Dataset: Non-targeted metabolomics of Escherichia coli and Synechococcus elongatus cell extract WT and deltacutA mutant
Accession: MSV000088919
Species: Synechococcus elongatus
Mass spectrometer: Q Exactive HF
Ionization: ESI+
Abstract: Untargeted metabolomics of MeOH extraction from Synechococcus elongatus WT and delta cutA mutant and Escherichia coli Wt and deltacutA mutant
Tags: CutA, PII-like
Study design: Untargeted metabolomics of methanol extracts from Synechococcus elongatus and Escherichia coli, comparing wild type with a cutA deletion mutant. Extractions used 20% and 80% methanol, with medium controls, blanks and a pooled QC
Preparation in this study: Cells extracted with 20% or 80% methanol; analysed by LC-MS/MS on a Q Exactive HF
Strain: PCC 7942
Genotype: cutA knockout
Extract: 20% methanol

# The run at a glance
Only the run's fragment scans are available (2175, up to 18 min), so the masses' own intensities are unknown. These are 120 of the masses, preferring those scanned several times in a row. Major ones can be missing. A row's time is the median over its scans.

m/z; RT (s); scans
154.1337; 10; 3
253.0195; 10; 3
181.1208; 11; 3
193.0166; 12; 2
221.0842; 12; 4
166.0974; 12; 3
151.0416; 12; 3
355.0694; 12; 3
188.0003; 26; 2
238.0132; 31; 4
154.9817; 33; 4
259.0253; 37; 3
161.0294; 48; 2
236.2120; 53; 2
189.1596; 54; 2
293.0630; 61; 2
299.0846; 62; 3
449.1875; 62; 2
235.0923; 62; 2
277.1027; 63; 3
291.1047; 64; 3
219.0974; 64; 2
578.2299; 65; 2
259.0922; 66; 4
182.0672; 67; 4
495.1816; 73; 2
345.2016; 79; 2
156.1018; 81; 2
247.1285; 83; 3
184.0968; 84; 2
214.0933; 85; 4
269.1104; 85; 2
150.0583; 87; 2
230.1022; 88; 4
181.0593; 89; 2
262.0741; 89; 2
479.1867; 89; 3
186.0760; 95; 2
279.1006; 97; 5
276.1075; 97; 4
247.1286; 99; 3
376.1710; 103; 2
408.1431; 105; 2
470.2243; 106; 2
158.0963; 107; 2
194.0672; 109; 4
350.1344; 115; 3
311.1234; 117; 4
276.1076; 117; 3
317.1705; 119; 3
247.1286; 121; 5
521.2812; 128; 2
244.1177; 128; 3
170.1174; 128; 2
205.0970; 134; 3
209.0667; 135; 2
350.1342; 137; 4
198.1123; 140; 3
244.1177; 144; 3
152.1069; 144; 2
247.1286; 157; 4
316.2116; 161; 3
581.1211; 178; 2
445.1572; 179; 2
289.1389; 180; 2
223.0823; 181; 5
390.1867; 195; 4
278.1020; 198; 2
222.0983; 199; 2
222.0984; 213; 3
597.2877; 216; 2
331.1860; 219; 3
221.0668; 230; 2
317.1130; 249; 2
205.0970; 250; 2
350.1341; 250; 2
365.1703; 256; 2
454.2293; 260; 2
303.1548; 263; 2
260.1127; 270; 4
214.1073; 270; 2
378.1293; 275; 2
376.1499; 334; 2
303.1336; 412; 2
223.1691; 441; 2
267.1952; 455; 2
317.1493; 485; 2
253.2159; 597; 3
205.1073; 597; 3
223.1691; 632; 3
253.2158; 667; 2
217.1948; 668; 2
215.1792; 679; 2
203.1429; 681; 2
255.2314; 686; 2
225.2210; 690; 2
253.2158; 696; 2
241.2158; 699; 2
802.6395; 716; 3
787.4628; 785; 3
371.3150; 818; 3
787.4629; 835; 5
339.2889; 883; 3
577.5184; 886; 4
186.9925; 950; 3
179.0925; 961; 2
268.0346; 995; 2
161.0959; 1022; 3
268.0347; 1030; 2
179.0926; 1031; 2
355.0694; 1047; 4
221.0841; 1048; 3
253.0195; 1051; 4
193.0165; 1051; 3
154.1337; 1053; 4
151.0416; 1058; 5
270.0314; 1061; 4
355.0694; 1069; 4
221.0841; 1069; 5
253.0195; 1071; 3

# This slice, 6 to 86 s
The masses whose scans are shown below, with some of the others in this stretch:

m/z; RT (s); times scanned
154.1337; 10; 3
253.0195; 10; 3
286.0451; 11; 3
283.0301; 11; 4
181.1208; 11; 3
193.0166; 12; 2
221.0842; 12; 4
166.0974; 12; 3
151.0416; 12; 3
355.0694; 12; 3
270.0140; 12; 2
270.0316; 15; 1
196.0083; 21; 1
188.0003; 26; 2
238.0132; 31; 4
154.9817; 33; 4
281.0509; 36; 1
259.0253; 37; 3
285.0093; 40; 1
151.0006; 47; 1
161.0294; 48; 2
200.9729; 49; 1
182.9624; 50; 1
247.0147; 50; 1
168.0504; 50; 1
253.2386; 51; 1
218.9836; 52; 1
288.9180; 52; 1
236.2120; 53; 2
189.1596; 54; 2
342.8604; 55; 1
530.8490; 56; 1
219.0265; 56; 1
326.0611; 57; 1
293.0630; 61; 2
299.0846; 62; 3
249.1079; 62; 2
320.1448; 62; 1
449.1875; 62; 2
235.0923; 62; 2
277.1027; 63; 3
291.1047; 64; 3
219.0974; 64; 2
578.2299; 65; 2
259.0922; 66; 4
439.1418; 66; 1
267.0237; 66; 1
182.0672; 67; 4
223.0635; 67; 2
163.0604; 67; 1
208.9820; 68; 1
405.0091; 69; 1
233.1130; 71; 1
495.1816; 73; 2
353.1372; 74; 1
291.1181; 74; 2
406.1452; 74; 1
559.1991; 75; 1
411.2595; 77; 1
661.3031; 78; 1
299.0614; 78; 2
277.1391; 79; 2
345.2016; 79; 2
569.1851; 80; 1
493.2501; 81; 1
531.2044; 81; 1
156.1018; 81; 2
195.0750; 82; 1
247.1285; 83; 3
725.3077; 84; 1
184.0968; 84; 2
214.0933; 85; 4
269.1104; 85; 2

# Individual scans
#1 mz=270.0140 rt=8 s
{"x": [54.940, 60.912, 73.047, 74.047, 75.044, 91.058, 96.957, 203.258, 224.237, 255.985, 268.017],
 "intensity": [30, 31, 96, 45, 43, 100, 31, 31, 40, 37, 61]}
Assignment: Likely siloxane background ion. This scan alone may not settle the call. Confidence 0.93.

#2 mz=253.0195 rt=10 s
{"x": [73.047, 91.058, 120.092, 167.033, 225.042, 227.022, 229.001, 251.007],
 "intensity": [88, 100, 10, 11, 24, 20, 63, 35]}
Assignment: Likely iron adduct ion: FeC7H17O4S+. Confidence 0.92.

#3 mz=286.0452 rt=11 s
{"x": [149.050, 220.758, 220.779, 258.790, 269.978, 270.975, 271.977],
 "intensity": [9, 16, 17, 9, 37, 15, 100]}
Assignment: Likely inorganic or metal-containing ion. This scan alone may not settle the call. Confidence 0.78.

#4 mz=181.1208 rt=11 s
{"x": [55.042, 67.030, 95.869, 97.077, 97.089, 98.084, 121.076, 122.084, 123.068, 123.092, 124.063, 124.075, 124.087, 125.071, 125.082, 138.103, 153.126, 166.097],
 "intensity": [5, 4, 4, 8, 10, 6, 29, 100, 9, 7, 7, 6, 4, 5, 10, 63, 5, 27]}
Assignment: By mass alone: 166.097 C8H12N3O+, 138.103 C7H12N3+, 125.082 C5H9N4+, 125.071 C6H9N2O+, 124.075 C7H10NO+, 123.092 C7H11N2+, 121.076 C7H9N2+. No formula scored well. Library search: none.

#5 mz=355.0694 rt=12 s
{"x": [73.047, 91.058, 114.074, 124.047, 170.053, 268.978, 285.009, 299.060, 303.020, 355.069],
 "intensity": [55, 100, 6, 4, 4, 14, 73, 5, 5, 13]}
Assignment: Likely siloxane background ion. Confidence 0.95.

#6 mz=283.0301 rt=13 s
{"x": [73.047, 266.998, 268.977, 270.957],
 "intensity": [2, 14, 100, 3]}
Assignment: Likely inorganic or metal-containing ion. Confidence 0.80.

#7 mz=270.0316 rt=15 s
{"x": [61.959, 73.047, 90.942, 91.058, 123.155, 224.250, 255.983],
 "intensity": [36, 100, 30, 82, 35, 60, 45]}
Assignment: Likely siloxane background ion. This scan alone may not settle the call. Confidence 0.93.

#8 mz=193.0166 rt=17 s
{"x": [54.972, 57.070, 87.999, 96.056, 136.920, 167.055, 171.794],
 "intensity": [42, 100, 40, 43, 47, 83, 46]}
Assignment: Likely siloxane background ion. This scan alone may not settle the call. Confidence 0.93.

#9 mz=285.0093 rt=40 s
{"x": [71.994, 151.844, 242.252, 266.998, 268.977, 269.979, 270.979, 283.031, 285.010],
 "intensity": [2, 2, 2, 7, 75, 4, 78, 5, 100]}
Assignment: Likely inorganic or metal-containing ion. Confidence 0.80.

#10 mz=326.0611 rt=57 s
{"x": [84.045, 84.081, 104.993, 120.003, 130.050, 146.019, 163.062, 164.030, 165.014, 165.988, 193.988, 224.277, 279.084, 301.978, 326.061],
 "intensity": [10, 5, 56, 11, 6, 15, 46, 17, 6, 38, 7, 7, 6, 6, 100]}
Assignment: By mass alone: 130.050 C5H8NO3+, 84.081 C5H10N+, 84.045 C4H6NO+. Possible markers: 84.045 (glutamate or glutamine fragment). No formula scored well. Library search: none.

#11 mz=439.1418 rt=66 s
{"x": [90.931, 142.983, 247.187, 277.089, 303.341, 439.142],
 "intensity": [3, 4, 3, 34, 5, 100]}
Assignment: Ion formula probably C15H28NaO13+. Confidence 0.68.
Chance of each structure for C15H28O13 [M+Na]+:
- OCC(O)COC1OC(CO)C(OC2OC(CO)C(O)C(O)C2O)C(O)C1O 22%
- 2-(D-glucopyranosyloxy)-3-hydroxypropyl D-galactopyranoside, OCC(COC1OC(CO)C(O)C(O)C1O)OC1OC(CO)C(O)C(O)C1O 6%
- OCC(O)COC1OC(C(O)CO)C(O)C1OC1OC(CO)C(O)C(O)C1O 6%
- other 66%
Annotated peaks:
- 277.089: C9H18NaO8+ (C6H10O5 lost)
- 439.142: precursor

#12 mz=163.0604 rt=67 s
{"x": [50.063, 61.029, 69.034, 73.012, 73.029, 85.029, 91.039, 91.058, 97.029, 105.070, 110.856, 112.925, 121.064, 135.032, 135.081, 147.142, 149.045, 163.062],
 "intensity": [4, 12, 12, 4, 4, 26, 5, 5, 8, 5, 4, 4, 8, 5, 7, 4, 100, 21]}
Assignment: Ion formula probably C6H11O5+. Confidence 0.83.
Annotated peaks:
- 61.029: C2H5O2+ (C4H6O3 lost)
- 69.034: C4H5O+ (C2H6O4 lost)
- 85.029: C4H5O2+ (C2H6O3 lost)
- 91.039: C3H7O3+ (C3H4O2 lost)
- 97.029: C5H5O2+
- 149.045: C5H9O5+ (CH2 lost)
- 163.062: precursor

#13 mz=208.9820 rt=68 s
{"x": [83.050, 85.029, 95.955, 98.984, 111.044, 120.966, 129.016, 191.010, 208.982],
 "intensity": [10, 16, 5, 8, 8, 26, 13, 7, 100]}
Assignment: Tentatively 2-phosphoglyceric acid, O=C(O)C(CO)OP(=O)(O)O or a related isomer (C3H7O7P, [M+Na]+). Confidence 0.54.
Chance of each structure for C3H7O7P [M+Na]+:
- 2-phosphoglyceric acid, O=C(O)C(CO)OP(=O)(O)O 47%
- 3-phosphoglyceric acid, O=C(O)C(O)COP(=O)(O)O 33%
- phosphono 2-hydroxypropaneperoxoate, CC(O)C(=O)OOP(=O)(O)O 3%
- other 17%
Annotated peaks:
- 98.984: H4O4P+ (C3H3NaO3 lost)
- 120.966: H3NaO4P+ (C3H4O3 lost)
- 129.016: C3H6NaO4+ (HPO3 lost)
- 208.982: precursor

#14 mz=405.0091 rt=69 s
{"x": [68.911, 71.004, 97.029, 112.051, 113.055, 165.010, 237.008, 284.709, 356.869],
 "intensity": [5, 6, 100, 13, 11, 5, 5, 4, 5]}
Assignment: Likely Uridine 5'-diphosphate, O=c1ccn(C2OC(COP(=O)(O)OP(=O)(O)O)C(O)C2O)c(=O)[nH]1 or a close isomer (C9H14N2O12P2, [M+H]+). Confidence 0.83.
Chance of each structure for C9H14N2O12P2 [M+H]+:
- Uridine 5'-diphosphate, O=c1ccn(C2OC(COP(=O)(O)OP(=O)(O)O)C(O)C2O)c(=O)[nH]1 18%
- O=c1ccn(C2OC(COP(=O)(O)O)C(OP(=O)(O)O)C2O)c(=O)[nH]1 3%
- other 79%
Annotated peaks:
- 97.029: C5H5O2+

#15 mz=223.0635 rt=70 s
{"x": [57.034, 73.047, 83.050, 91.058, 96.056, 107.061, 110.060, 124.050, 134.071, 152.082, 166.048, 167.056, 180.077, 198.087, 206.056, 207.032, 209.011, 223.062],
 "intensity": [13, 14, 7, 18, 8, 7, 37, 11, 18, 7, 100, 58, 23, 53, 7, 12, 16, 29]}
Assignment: By mass alone: 134.071 C7H8N3+, 124.050 C5H6N3O+, 110.060 C6H8NO+, 107.061 C6H7N2+, 96.056 C4H6N3+, 83.050 C5H7O+. No formula scored well. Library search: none.

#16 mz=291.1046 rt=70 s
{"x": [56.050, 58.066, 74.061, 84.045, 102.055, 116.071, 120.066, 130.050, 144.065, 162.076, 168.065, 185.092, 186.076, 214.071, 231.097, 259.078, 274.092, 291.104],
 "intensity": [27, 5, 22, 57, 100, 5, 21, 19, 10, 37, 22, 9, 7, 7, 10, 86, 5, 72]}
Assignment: Mass differences fit CH4O to 259.078. By mass alone: 168.065 C8H10NO3+, 162.076 C6H12NO4+, 144.065 C6H10NO3+, 130.050 C5H8NO3+, 120.066 C4H10NO3+, 102.055 C4H8NO2+, 84.045 C4H6NO+. Possible markers: 84.045 (glutamate or glutamine fragment). No formula scored well. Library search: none.

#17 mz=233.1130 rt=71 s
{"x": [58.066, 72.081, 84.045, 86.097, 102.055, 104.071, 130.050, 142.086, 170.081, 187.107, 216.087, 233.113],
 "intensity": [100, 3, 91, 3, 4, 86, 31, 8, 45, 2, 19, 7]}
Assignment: Likely gamma-Glutamyl-2-aminobutyric acid, CCC(NC(=O)CCC(N)C(=O)O)C(=O)O (C9H16N2O5, [M+H]+). Confidence 0.83. Class: Carboxylic acids and derivatives.
Chance of each structure for C9H16N2O5 [M+H]+:
- gamma-Glutamyl-2-aminobutyric acid, CCC(NC(=O)CCC(N)C(=O)O)C(=O)O 83%
- other 17%
Annotated peaks:
- 58.066: C3H8N+ (C6H9NO5 lost)
- 84.045: C4H6NO+ (C5H11NO4 lost)
- 104.071: C4H10NO2+ (C5H7NO3 lost)
- 130.050: C5H8NO3+ (C4H9NO2 lost)
- 142.086: C7H12NO2+ (C2H5NO3 lost)
- 170.081: C8H12NO3+ (CH5NO2 lost)
- 216.087: C9H14NO5+ (NH3 lost)
- 233.113: precursor

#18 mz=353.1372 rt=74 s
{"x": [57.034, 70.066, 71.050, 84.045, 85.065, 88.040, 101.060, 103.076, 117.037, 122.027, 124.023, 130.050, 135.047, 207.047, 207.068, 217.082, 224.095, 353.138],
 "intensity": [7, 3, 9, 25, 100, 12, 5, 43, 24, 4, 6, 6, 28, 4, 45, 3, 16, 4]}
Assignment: Mass differences fit C5H7NO3 to 224.095. Tentative formulas, best first: C13H25N2O7S+ 0.58. Assuming C13H25N2O7S+: assigned product ions: 224.095 C8H18NO4S+, 207.068 C8H15O4S+, 135.047 C5H11O2S+, 130.050 C5H8NO3+, 124.023 C2H6NO5+, 117.037 C5H9OS+, 103.076 C5H11O2+, 101.060 C5H9O2+, 88.040 C3H6NO2+, 85.065 C5H9O+, 84.045 C4H6NO+, 71.050 C4H7O+, 57.034 C3H5O+. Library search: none.

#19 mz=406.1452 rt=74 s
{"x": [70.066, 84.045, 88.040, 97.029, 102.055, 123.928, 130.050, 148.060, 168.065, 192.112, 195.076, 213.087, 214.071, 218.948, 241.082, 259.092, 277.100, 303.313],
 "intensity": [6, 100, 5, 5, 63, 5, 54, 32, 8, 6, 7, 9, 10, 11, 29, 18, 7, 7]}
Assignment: Tentatively H-Glu-Glu-Glu-OH, NC(CCC(=O)O)C(=O)NC(CCC(=O)O)C(=O)NC(CCC(=O)O)C(=O)O or a related isomer (C15H23N3O10, [M+H]+). Confidence 0.68.
Annotated peaks:
- 70.066: C4H8N+
- 84.045: C4H6NO+
- 88.040: C3H6NO2+
- 97.029: C5H5O2+
- 102.055: C4H8NO2+
- 130.050: C5H8NO3+
- 148.060: C5H10NO4+
- 168.065: C8H10NO3+
- 195.076: C9H11N2O3+
- 213.087: C9H13N2O4+ (C6H11NO6 lost)
- 214.071: C9H12NO5+ (C6H12N2O5 lost)
- 241.082: C10H13N2O5+ (C5H11NO5 lost)
- 259.092: C10H15N2O6+ (C5H9NO4 lost)

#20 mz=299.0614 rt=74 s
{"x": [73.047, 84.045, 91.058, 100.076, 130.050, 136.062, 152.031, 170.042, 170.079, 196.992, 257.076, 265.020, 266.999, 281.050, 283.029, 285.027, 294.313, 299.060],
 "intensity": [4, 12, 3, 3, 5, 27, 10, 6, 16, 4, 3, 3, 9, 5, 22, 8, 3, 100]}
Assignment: By mass alone: 136.062 C5H6N5+, 130.050 C5H8NO3+, 84.045 C4H6NO+. Possible markers: 136.062 (protonated adenine), 84.045 (glutamate or glutamine fragment). No formula scored well. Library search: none.

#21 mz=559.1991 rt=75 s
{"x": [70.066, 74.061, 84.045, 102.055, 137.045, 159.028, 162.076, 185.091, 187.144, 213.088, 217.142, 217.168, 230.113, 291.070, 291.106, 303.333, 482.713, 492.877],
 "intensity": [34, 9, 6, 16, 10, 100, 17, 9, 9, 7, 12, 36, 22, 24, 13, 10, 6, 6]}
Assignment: By mass alone: 137.045 C5H5N4O+, 102.055 C4H8NO2+, 84.045 C4H6NO+, 74.061 C3H8NO+. No formula scored well. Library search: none.

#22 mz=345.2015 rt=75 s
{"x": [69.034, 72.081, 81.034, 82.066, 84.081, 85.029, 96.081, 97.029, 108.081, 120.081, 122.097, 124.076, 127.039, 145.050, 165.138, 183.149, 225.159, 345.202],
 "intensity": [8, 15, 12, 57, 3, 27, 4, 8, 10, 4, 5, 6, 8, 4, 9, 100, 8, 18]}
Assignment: C16H29N2O6+; most likely C16H28N2O6 as [M+H]+. No structure assigned. Confidence 0.77.
Annotated peaks:
- 69.034: C4H5O+
- 72.081: C4H10N+
- 81.034: C5H5O+
- 82.066: C5H8N+
- 85.029: C4H5O2+
- 96.081: C6H10N+
- 97.029: C5H5O2+
- 108.081: C7H10N+
- 122.097: C8H12N+
- 124.076: C7H10NO+
- 127.039: C6H7O3+
- 165.138: C10H17N2+ (C6H12O6 lost)
- 183.149: C10H19N2O+ (C6H10O5 lost)
- 225.159: C12H21N2O2+ (C4H8O4 lost)
- 345.202: precursor

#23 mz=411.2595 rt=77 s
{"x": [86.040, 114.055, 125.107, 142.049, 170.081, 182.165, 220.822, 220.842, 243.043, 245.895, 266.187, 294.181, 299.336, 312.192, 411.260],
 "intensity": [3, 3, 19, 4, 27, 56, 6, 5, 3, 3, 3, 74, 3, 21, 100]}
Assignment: Ion formula probably C20H35N4O5+. Confidence 0.85.
Annotated peaks:
- 125.107: C7H13N2+
- 142.049: C6H8NO3+
- 170.081: C8H12NO3+
- 182.165: C10H20N3+
- 266.187: C14H24N3O2+ (C6H11NO3 lost)
- 294.181: C15H24N3O3+ (C5H11NO2 lost)
- 312.192: C15H26N3O4+ (C5H9NO lost)
- 411.260: precursor

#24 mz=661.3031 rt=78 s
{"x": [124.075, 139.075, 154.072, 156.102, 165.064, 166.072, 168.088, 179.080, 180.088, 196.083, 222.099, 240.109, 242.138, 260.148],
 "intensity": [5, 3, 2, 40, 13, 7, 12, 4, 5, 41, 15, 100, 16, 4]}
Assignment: By mass alone: 168.088 C6H10N5O+, 166.072 C6H8N5O+, 156.102 C8H14NO2+. No formula scored well. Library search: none.

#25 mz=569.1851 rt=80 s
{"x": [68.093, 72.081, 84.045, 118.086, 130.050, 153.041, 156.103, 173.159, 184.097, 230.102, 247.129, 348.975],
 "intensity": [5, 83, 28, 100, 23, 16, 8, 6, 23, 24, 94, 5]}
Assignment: By mass alone: 130.050 C5H8NO3+, 118.086 C5H12NO2+. No formula scored well. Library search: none.

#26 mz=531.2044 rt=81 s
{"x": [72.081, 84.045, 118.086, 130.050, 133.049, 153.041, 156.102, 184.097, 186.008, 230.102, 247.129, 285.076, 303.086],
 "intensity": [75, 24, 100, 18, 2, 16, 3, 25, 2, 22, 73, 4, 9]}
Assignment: By mass alone: 130.050 C5H8NO3+, 118.086 C5H12NO2+, 84.045 C4H6NO+. Possible markers: 84.045 (glutamate or glutamine fragment). No formula scored well. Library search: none.

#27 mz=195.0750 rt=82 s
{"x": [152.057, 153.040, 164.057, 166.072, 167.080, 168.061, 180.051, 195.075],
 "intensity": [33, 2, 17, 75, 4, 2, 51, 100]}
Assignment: By mass alone: 166.072 C6H8N5O+, 164.057 C6H6N5O+. No formula scored well. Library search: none.

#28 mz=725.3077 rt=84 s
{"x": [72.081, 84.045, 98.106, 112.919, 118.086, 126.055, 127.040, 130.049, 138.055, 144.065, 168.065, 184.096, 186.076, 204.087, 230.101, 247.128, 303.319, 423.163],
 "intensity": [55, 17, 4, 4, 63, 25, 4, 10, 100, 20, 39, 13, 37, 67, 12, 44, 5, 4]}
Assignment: C29H49N4O17+; most likely C29H48N4O17 as [M+H]+. No structure assigned. Confidence 0.80.
Chance of each structure for C29H48N4O17 [M+H]+:
- CC(=O)NC1C(OC2C(CO)OC(O)C(NC(C)=O)C2OC(C)C(=O)NC(CCC(=O)NC(C(=O)O)C(C)C)C(=O)O)OC(CO)C(O)C1O (in silico) 17%
- other 83%
Annotated peaks:
- 72.081: C4H10N+
- 84.045: C4H6NO+
- 118.086: C5H12NO2+
- 126.055: C6H8NO2+
- 130.049: C5H8NO3+
- 138.055: C7H8NO2+
- 144.065: C6H10NO3+
- 168.065: C8H10NO3+
- 184.096: C9H14NO3+
- 186.076: C8H12NO4+
- 204.087: C8H14NO5+
- 230.101: C8H14N4O4+•

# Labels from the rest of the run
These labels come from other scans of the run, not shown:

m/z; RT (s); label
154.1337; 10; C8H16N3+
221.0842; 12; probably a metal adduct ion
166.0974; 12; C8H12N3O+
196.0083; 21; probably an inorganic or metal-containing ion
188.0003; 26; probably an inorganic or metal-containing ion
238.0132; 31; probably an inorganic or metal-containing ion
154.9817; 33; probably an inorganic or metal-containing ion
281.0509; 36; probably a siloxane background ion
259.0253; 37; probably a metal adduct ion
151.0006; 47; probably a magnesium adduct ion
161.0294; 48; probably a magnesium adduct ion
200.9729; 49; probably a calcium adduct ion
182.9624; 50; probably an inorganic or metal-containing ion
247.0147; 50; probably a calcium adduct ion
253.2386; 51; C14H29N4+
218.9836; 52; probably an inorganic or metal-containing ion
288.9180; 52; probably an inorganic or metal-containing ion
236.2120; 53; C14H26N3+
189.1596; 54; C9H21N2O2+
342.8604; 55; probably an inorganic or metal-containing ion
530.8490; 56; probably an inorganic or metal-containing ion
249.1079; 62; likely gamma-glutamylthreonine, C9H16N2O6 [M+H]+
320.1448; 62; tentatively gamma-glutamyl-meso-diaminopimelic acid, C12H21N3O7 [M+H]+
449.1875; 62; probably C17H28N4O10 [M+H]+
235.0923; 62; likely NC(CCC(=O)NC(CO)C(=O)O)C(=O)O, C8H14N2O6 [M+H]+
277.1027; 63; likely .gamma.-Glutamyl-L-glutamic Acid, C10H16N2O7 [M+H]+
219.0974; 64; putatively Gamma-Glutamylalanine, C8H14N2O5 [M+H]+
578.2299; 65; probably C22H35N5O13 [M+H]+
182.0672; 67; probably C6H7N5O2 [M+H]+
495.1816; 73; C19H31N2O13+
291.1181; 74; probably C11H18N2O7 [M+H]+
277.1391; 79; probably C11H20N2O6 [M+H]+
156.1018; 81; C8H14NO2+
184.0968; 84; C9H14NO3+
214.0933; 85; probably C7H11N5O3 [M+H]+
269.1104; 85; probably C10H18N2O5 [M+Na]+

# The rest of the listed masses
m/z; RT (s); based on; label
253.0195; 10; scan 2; probably an iron adduct ion
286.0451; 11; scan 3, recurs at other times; probably an inorganic or metal-containing ion (perhaps background, or a peak's tail)
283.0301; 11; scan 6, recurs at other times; probably an inorganic or metal-containing ion (perhaps background, or a peak's tail)
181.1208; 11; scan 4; unlabelled
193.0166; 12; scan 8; probably a siloxane background ion
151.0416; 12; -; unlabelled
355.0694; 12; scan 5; probably a siloxane background ion
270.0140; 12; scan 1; probably a siloxane background ion
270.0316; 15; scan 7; probably a siloxane background ion
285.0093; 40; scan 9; probably an inorganic or metal-containing ion
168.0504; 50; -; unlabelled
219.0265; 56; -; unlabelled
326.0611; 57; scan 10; unlabelled
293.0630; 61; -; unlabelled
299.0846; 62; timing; probably [M+Na]+ of the molecule that gives 277.1027 (likely .gamma.-Glutamyl-L-glutamic Acid)
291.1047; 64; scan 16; unlabelled
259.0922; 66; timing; probably [M+H-H2O]+ of the molecule that gives 277.1027 (likely .gamma.-Glutamyl-L-glutamic Acid)
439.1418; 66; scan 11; tentatively C15H28NaO13+
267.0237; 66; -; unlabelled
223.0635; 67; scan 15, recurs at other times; unlabelled (perhaps background, or a peak's tail)
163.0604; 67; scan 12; tentatively C6H11O5+
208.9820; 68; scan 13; tentatively 2-phosphoglyceric acid or an isomer, C3H7O7P [M+Na]+
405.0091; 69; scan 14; likely Uridine 5'-diphosphate or an isomer, C9H14N2O12P2 [M+H]+
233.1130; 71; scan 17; likely gamma-Glutamyl-2-aminobutyric acid, C9H16N2O5 [M+H]+
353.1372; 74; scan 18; unlabelled
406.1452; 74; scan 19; tentatively H-Glu-Glu-Glu-OH or an isomer, C15H23N3O10 [M+H]+
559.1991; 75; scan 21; unlabelled
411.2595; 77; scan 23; tentatively C20H35N4O5+
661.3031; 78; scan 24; unlabelled
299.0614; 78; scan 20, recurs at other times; unlabelled (perhaps background, or a peak's tail)
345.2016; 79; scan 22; probably C16H28N2O6 [M+H]+
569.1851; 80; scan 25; unlabelled
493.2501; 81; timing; probably [2M+H]+ of the molecule that gives 269.1104 (C10H18N2O5)
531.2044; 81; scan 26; unlabelled
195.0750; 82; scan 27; unlabelled
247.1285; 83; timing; probably [M+H]+ of the molecule that gives 269.1104 (C10H18N2O5)
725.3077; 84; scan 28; probably C29H48N4O17 [M+H]+

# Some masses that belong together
- At 63 s, 3 masses probably come from one molecule, likely .gamma.-Glutamyl-L-glutamic Acid (C10H16N2O7): 277.1027 [M+H]+, 299.0846 [M+Na]+ and 259.0922 [M+H-H2O]+.
- At 85 s, 3 masses probably come from one molecule, C10H18N2O5: 269.1104 [M+Na]+, 247.1285 [M+H]+ and 493.2501 [2M+H]+.